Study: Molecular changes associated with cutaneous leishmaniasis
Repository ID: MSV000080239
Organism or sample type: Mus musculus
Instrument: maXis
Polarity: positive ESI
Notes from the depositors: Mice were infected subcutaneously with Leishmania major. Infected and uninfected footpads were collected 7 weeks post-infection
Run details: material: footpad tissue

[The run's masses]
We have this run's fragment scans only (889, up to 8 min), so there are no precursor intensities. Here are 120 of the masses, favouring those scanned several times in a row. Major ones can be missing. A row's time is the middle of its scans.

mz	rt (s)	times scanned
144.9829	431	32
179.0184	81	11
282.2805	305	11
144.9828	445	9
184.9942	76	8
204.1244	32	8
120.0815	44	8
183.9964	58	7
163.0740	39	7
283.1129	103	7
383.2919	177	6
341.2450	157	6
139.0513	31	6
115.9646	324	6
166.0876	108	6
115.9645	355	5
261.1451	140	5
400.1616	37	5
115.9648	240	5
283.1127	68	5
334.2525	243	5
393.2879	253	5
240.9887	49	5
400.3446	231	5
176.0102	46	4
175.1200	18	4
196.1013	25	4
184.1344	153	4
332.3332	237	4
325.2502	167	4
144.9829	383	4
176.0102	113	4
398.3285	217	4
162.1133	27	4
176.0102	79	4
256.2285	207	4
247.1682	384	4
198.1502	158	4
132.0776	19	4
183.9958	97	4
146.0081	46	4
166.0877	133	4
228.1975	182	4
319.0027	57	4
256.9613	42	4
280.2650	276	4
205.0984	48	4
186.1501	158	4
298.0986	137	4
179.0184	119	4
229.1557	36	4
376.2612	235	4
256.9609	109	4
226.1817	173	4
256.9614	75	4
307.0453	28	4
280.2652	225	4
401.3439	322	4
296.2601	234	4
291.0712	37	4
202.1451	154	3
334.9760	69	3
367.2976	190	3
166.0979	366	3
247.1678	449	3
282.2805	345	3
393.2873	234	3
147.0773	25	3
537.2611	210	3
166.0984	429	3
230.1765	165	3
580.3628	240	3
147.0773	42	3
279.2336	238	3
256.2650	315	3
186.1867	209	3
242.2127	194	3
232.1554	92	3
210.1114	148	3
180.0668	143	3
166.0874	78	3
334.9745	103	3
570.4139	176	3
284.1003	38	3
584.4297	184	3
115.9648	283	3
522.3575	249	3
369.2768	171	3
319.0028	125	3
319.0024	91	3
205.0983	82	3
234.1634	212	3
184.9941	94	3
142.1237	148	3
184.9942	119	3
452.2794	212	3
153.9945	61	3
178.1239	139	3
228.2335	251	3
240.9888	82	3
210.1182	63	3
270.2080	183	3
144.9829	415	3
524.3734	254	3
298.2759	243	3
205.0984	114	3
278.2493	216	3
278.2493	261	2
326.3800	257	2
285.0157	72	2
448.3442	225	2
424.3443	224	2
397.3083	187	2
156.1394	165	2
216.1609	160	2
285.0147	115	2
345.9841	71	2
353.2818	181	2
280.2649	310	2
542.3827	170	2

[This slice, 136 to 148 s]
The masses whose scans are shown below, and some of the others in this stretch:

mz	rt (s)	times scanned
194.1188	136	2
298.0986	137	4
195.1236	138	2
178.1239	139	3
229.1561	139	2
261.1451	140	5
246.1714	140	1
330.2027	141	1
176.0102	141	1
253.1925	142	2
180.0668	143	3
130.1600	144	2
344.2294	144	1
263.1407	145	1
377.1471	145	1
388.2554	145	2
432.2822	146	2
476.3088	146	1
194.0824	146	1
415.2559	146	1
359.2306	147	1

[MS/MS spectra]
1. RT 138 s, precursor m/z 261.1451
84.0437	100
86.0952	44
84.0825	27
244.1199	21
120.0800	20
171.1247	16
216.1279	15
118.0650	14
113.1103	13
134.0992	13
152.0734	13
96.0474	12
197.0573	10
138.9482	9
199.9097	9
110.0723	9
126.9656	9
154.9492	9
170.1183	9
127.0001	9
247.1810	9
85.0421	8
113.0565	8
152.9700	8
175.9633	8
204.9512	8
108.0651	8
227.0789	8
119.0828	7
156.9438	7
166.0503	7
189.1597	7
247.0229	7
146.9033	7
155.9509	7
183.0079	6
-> C11H21N2O5+; most likely C11H20N2O5 as [M+H]+. No structure assigned. This scan alone may not settle the call. Estimated probability 0.77.
Ranked candidates for C11H20N2O5 [M+H]+:
  gamma-Glutamylleucine, CC(C)CC(NC(=O)CCC(N)C(=O)O)C(=O)O, p=0.13
  gamma-Glu-Ile, CCC(C)C(NC(=O)CCC(N)C(=O)O)C(=O)O, p=0.07
  Glu-Leu, CC(C)CC(NC(=O)C(N)CCC(=O)O)C(=O)O, p=0.06
  not listed, p=0.74
Peak formulas, by exact mass:
  m/z 84.0437 C4H6NO+
  m/z 84.0825 C5H10N+
  m/z 86.0952 C5H12N+
  m/z 108.0651 C3H10NO3+
  m/z 118.0650 C8H8N+
  m/z 119.0828 C4H11N2O2+
  m/z 120.0800 C8H10N+
  m/z 166.0503 C8H8NO3+
  m/z 170.1183 C9H16NO2+
  m/z 189.1597 C9H21N2O2+
  m/z 244.1199 C11H18NO5+

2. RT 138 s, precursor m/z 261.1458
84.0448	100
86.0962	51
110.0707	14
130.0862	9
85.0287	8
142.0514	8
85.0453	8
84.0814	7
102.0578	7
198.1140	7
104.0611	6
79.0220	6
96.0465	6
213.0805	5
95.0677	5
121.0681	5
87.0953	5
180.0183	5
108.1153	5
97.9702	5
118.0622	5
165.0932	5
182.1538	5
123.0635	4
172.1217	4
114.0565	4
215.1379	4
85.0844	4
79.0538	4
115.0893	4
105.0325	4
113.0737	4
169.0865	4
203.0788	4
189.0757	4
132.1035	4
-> C11H21N2O5+; most likely C11H20N2O5 as [M+H]+. No structure assigned. Estimated probability 0.83. Class: Carboxylic acids and derivatives.
Ranked candidates for C11H20N2O5 [M+H]+:
  gamma-Glutamylleucine, CC(C)CC(NC(=O)CCC(N)C(=O)O)C(=O)O, p=0.14
  gamma-Glu-Ile, CCC(C)C(NC(=O)CCC(N)C(=O)O)C(=O)O, p=0.08
  Glu-Leu, CC(C)CC(NC(=O)C(N)CCC(=O)O)C(=O)O, p=0.07
  not listed, p=0.71
Peak formulas, by exact mass:
  m/z 79.0538 C6H7+
  m/z 84.0448 C4H6NO+
  m/z 84.0814 C5H10N+
  m/z 85.0287 C4H5O2+
  m/z 86.0962 C5H12N+
  m/z 96.0465 C5H6NO+
  m/z 105.0325 C7H5O+
  m/z 114.0565 C5H8NO2+
  m/z 130.0862 C6H12NO2+
  m/z 142.0514 C6H8NO3+
  m/z 165.0932 C10H13O2+
  m/z 169.0865 C9H13O3+
  m/z 198.1140 C10H16NO3+
  m/z 215.1379 C10H19N2O3+

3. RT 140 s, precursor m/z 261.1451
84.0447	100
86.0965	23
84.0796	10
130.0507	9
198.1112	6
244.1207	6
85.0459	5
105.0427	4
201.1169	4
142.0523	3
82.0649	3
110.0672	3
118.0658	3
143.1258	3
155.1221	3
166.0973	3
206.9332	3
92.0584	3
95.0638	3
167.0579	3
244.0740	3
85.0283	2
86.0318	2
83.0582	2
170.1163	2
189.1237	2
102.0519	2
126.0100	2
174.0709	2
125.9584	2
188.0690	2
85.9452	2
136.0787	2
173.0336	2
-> C11H21N2O5+; most likely C11H20N2O5 as [M+H]+. No structure assigned. Estimated probability 0.90.
Peak formulas, by exact mass:
  m/z 84.0447 C4H6NO+
  m/z 84.0796 C5H10N+
  m/z 86.0965 C5H12N+
  m/z 130.0507 C5H8NO3+
  m/z 198.1112 C10H16NO3+
  m/z 244.1207 C11H18NO5+

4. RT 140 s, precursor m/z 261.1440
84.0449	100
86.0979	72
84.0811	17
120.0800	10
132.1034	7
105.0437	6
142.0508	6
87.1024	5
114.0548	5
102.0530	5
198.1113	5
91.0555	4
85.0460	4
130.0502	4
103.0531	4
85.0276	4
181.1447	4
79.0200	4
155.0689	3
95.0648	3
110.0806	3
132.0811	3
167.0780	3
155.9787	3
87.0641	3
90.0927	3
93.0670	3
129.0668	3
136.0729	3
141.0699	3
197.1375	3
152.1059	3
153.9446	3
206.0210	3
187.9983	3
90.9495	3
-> C11H21N2O5+; most likely C11H20N2O5 as [M+H]+. No structure assigned. Estimated probability 0.93. Class: Carboxylic acids and derivatives.
Ranked candidates for C11H20N2O5 [M+H]+:
  Glu-Leu, CC(C)CC(NC(=O)C(N)CCC(=O)O)C(=O)O, p=0.06
  glutamylisoleucine, CCC(C)C(NC(=O)C(N)CCC(=O)O)C(=O)O, p=0.04
  not listed, p=0.90
Peak formulas, by exact mass:
  m/z 84.0449 C4H6NO+
  m/z 84.0811 C5H10N+
  m/z 86.0979 C5H12N+
  m/z 91.0555 C7H7+
  m/z 103.0531 C8H7+
  m/z 105.0437 C6H5N2+
  m/z 114.0548 C5H8NO2+
  m/z 120.0800 C8H10N+
  m/z 130.0502 C5H8NO3+
  m/z 132.1034 C6H14NO2+
  m/z 142.0508 C6H8NO3+
  m/z 198.1113 C10H16NO3+

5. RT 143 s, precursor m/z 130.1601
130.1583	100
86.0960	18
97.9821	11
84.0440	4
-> The ion is C8H20N+. Estimated probability 0.94.
Peak formulas, by exact mass:
  m/z 86.0960 C5H12N+
  m/z 130.1583 C8H20N+ (precursor)

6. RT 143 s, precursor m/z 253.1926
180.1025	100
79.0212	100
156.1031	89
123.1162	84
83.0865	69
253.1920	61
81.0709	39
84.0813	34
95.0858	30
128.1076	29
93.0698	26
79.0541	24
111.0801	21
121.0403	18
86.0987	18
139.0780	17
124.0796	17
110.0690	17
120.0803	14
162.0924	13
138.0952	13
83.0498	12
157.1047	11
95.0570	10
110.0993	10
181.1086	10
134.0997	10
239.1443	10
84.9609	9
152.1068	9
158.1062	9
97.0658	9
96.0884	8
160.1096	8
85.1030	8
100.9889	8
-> Ion formula probably C14H25N2O2+. Estimated probability 0.53.
Peak formulas, by exact mass:
  m/z 79.0541 C6H7+
  m/z 81.0709 C6H9+
  m/z 83.0498 C5H7O+
  m/z 83.0865 C6H11+
  m/z 84.0813 C5H10N+
  m/z 85.1030 C6H13+
  m/z 93.0698 C7H9+
  m/z 95.0858 C7H11+
  m/z 97.0658 C6H9O+
  m/z 111.0801 C7H11O+
  m/z 120.0803 C8H10N+
  m/z 121.0403 C6H5N2O+
  m/z 123.1162 C9H15+
  m/z 128.1076 C7H14NO+
  m/z 152.1068 C9H14NO+
  m/z 156.1031 C8H14NO2+
  m/z 180.1025 C10H14NO2+
  m/z 253.1920 C14H25N2O2+ (precursor)

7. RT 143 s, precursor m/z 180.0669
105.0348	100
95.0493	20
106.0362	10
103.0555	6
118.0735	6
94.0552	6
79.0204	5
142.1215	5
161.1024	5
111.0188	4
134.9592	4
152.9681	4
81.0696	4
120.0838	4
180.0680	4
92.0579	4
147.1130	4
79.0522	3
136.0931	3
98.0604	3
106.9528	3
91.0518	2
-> The ion is C9H10NO3+. Estimated probability 0.98. Class: Benzene and substituted derivatives. This scan alone may not settle the call.
Peak formulas, by exact mass:
  m/z 95.0493 C6H7O+
  m/z 103.0555 C8H7+
  m/z 105.0348 C7H5O+
  m/z 180.0680 C9H10NO3+ (precursor)

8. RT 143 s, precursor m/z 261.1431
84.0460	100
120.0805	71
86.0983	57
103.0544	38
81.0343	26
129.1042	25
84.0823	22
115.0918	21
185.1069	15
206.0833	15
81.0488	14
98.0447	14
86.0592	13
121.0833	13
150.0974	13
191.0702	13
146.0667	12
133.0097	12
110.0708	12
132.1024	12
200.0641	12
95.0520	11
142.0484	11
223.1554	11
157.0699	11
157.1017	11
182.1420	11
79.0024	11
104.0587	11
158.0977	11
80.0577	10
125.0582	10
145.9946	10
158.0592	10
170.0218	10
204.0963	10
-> The ion is C11H21N2O5+. Estimated probability 0.94. Class: Carboxylic acids and derivatives. This scan alone may not settle the call.
Peak formulas, by exact mass:
  m/z 81.0343 C5H5O+
  m/z 84.0460 C4H6NO+
  m/z 84.0823 C5H10N+
  m/z 86.0592 C4H8NO+
  m/z 86.0983 C5H12N+
  m/z 103.0544 C8H7+
  m/z 120.0805 C8H10N+
  m/z 129.1042 C6H13N2O+
  m/z 132.1024 C6H14NO2+
  m/z 158.0592 C10H8NO+

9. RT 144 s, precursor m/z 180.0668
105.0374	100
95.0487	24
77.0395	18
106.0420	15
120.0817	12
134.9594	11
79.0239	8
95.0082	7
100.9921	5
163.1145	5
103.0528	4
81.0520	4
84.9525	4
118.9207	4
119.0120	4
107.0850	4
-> The ion is C9H10NO3+. This scan alone may not settle the call. Much of the strong signal is not assigned to this ion.

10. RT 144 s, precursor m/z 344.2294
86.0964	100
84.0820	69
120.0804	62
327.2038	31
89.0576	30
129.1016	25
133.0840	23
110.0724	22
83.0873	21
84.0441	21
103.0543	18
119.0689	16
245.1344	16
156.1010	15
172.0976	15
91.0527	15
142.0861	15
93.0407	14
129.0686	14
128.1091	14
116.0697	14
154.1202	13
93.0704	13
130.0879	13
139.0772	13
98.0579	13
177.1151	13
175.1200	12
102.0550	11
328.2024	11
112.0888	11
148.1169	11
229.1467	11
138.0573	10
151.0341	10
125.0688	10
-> Ion formula probably C14H34NO8+. This scan alone may not settle the call. Estimated probability 0.88.
Peak formulas, by exact mass:
  m/z 83.0873 C6H11+
  m/z 93.0704 C7H9+
  m/z 103.0543 C8H7+
  m/z 129.0686 C10H9+
  m/z 139.0772 C8H11O2+
  m/z 156.1010 C8H14NO2+
  m/z 172.0976 C8H14NO3+
  m/z 229.1467 C12H21O4+
  m/z 327.2038 C14H31O8+

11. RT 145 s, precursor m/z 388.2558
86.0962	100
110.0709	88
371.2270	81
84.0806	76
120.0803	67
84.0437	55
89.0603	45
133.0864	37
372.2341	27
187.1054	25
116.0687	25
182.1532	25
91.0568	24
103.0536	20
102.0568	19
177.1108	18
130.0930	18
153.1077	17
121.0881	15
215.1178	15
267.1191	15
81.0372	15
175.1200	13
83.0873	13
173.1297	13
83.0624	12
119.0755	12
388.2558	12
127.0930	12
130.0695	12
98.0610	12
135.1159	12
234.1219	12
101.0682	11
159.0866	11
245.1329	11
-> Ion formula probably C16H38NO9+. This spectrum alone may not be enough to confirm it. Estimated probability 0.55.
Peak formulas, by exact mass:
  m/z 83.0873 C6H11+
  m/z 89.0603 C4H9O2+
  m/z 103.0536 C8H7+
  m/z 121.0881 C5H13O3+
  m/z 133.0864 C6H13O3+
  m/z 135.1159 C10H15+
  m/z 182.1532 C11H20NO+
  m/z 371.2270 C16H35O9+
  m/z 388.2558 C16H38NO9+ (precursor)

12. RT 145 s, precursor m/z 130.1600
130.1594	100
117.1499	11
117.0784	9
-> The ion is C8H20N+. This scan alone may not settle the call.

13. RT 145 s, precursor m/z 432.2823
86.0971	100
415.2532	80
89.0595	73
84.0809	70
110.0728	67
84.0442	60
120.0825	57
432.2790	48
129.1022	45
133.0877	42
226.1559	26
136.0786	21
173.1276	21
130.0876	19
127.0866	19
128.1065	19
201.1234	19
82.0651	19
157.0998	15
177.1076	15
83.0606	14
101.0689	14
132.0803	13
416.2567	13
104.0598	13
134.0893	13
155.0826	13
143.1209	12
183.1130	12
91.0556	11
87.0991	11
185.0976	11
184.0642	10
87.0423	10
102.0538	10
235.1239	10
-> The ion is C18H42NO10+. Estimated probability 0.98. Class: Organooxygen compounds. This scan alone may not settle the call.
Peak formulas, by exact mass:
  m/z 89.0595 C4H9O2+
  m/z 91.0556 C7H7+
  m/z 133.0877 C6H13O3+
  m/z 185.0976 C13H13O+
  m/z 415.2532 C18H39O10+
  m/z 432.2790 C18H42NO10+ (precursor)

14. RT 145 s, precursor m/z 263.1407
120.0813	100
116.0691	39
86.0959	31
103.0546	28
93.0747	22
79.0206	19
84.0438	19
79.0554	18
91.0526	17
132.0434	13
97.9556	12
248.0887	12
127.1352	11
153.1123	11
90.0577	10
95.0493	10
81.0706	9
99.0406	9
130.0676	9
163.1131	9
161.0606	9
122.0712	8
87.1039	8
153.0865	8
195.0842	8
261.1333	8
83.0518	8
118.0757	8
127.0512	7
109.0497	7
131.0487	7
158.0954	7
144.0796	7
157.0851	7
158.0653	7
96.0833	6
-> Ion formula probably C14H19N2O3+. Estimated probability 0.57. Class: Carboxylic acids and derivatives.
Peak formulas, by exact mass:
  m/z 79.0554 C6H7+
  m/z 81.0706 C6H9+
  m/z 84.0438 C4H6NO+
  m/z 86.0959 C5H12N+
  m/z 95.0493 C6H7O+
  m/z 103.0546 C8H7+
  m/z 120.0813 C8H10N+
  m/z 127.0512 C5H7N2O2+
  m/z 131.0487 C9H7O+
  m/z 132.0434 C8H6NO+
  m/z 144.0796 C10H10N+
  m/z 157.0851 C8H13O3+
  m/z 158.0954 C11H12N+
  m/z 161.0606 C10H9O2+
  m/z 163.1131 C11H15O+

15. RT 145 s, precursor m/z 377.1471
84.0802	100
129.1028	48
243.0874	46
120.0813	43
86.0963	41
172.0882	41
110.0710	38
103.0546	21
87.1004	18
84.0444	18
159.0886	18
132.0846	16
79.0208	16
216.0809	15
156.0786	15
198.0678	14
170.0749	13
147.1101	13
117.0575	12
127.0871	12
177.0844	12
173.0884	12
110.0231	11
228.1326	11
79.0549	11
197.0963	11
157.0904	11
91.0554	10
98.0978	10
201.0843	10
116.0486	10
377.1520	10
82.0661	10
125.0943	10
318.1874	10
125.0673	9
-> Tentatively Riboflavin, Cc1cc2nc3c(=O)[nH]c(=O)nc-3n(CC(O)C(O)C(O)CO)c2cc1C (C17H20N4O6, [M+H]+). Estimated probability 0.58.
Ranked candidates for C17H20N4O6 [M+H]+:
  Riboflavin, Cc1cc2nc3c(=O)[nH]c(=O)nc-3n(CC(O)C(O)C(O)CO)c2cc1C, p=0.58
  Cc1ccc2c(nc3c(=O)[nH]c(=O)nc-3n2CC(O)C(O)C(O)CO)c1C, p=0.11
  not listed, p=0.31
Peak formulas, by exact mass:
  m/z 79.0549 C6H7+
  m/z 82.0661 C5H8N+
  m/z 84.0444 C4H6NO+
  m/z 84.0802 C5H10N+
  m/z 86.0963 C5H12N+
  m/z 91.0554 C7H7+
  m/z 98.0978 C6H12N+
  m/z 103.0546 C8H7+
  m/z 110.0231 C5H4NO2+
  m/z 110.0710 C5H8N3+
  m/z 116.0486 C8H6N+
  m/z 120.0813 C8H10N+
  m/z 127.0871 C6H11N2O+
  m/z 129.1028 C6H13N2O+
  m/z 159.0886 C5H11N4O2+
  m/z 172.0882 C10H10N3+
  m/z 197.0963 C14H13O+
  m/z 198.0678 C11H8N3O+
  m/z 216.0809 C16H10N+

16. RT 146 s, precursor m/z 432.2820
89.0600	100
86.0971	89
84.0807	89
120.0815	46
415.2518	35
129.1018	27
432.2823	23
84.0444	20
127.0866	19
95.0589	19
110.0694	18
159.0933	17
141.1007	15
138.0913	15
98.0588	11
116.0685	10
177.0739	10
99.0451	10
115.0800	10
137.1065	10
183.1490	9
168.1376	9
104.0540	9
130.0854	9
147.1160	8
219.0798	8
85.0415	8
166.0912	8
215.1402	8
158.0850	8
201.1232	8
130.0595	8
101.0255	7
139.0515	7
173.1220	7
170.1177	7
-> The ion is C18H42NO10+. Estimated probability 0.94. Class: Organooxygen compounds. This scan alone may not settle the call.
Peak formulas, by exact mass:
  m/z 89.0600 C4H9O2+
  m/z 99.0451 C5H7O2+
  m/z 101.0255 C4H5O3+
  m/z 147.1160 C11H15+
  m/z 168.1376 C10H18NO+
  m/z 170.1177 C9H16NO2+
  m/z 415.2518 C18H39O10+
  m/z 432.2823 C18H42NO10+ (precursor)

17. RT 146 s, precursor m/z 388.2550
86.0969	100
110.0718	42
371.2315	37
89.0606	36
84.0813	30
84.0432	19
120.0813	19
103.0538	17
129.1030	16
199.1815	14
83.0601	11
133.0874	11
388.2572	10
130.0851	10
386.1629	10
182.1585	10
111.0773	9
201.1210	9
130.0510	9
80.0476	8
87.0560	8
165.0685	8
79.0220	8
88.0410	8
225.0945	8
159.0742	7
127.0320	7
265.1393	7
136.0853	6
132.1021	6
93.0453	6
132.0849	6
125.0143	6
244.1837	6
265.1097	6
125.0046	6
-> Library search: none. Formula: undetermined. Small ions: 89.0606 C4H9O2+, 88.0410 C3H6NO2+, 87.0560 C3H7N2O+, 86.0969 C5H12N+, 84.0813 C5H10N+. Possible markers: 89.0606 (polyethylene glycol unit), 86.0969 (leucine or isoleucine immonium), 84.0813 (lysine or pipecolate immonium).

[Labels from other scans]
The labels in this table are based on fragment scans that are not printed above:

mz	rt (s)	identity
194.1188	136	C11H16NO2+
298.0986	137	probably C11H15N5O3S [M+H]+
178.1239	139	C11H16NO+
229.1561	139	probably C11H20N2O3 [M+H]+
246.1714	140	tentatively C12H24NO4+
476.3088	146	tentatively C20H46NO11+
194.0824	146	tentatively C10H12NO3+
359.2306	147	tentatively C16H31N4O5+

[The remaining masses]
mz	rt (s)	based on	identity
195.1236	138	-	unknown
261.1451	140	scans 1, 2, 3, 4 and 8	probably C11H20N2O5 [M+H]+
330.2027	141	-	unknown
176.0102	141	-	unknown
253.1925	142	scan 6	tentatively C14H25N2O2+
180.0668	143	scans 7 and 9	probably C9H10NO3+
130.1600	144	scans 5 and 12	C8H20N+
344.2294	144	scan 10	tentatively C14H34NO8+
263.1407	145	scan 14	tentatively C14H19N2O3+
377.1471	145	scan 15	tentatively Riboflavin, C17H20N4O6 [M+H]+
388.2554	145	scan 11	tentatively C16H38NO9+
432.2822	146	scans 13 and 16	probably C18H42NO10+
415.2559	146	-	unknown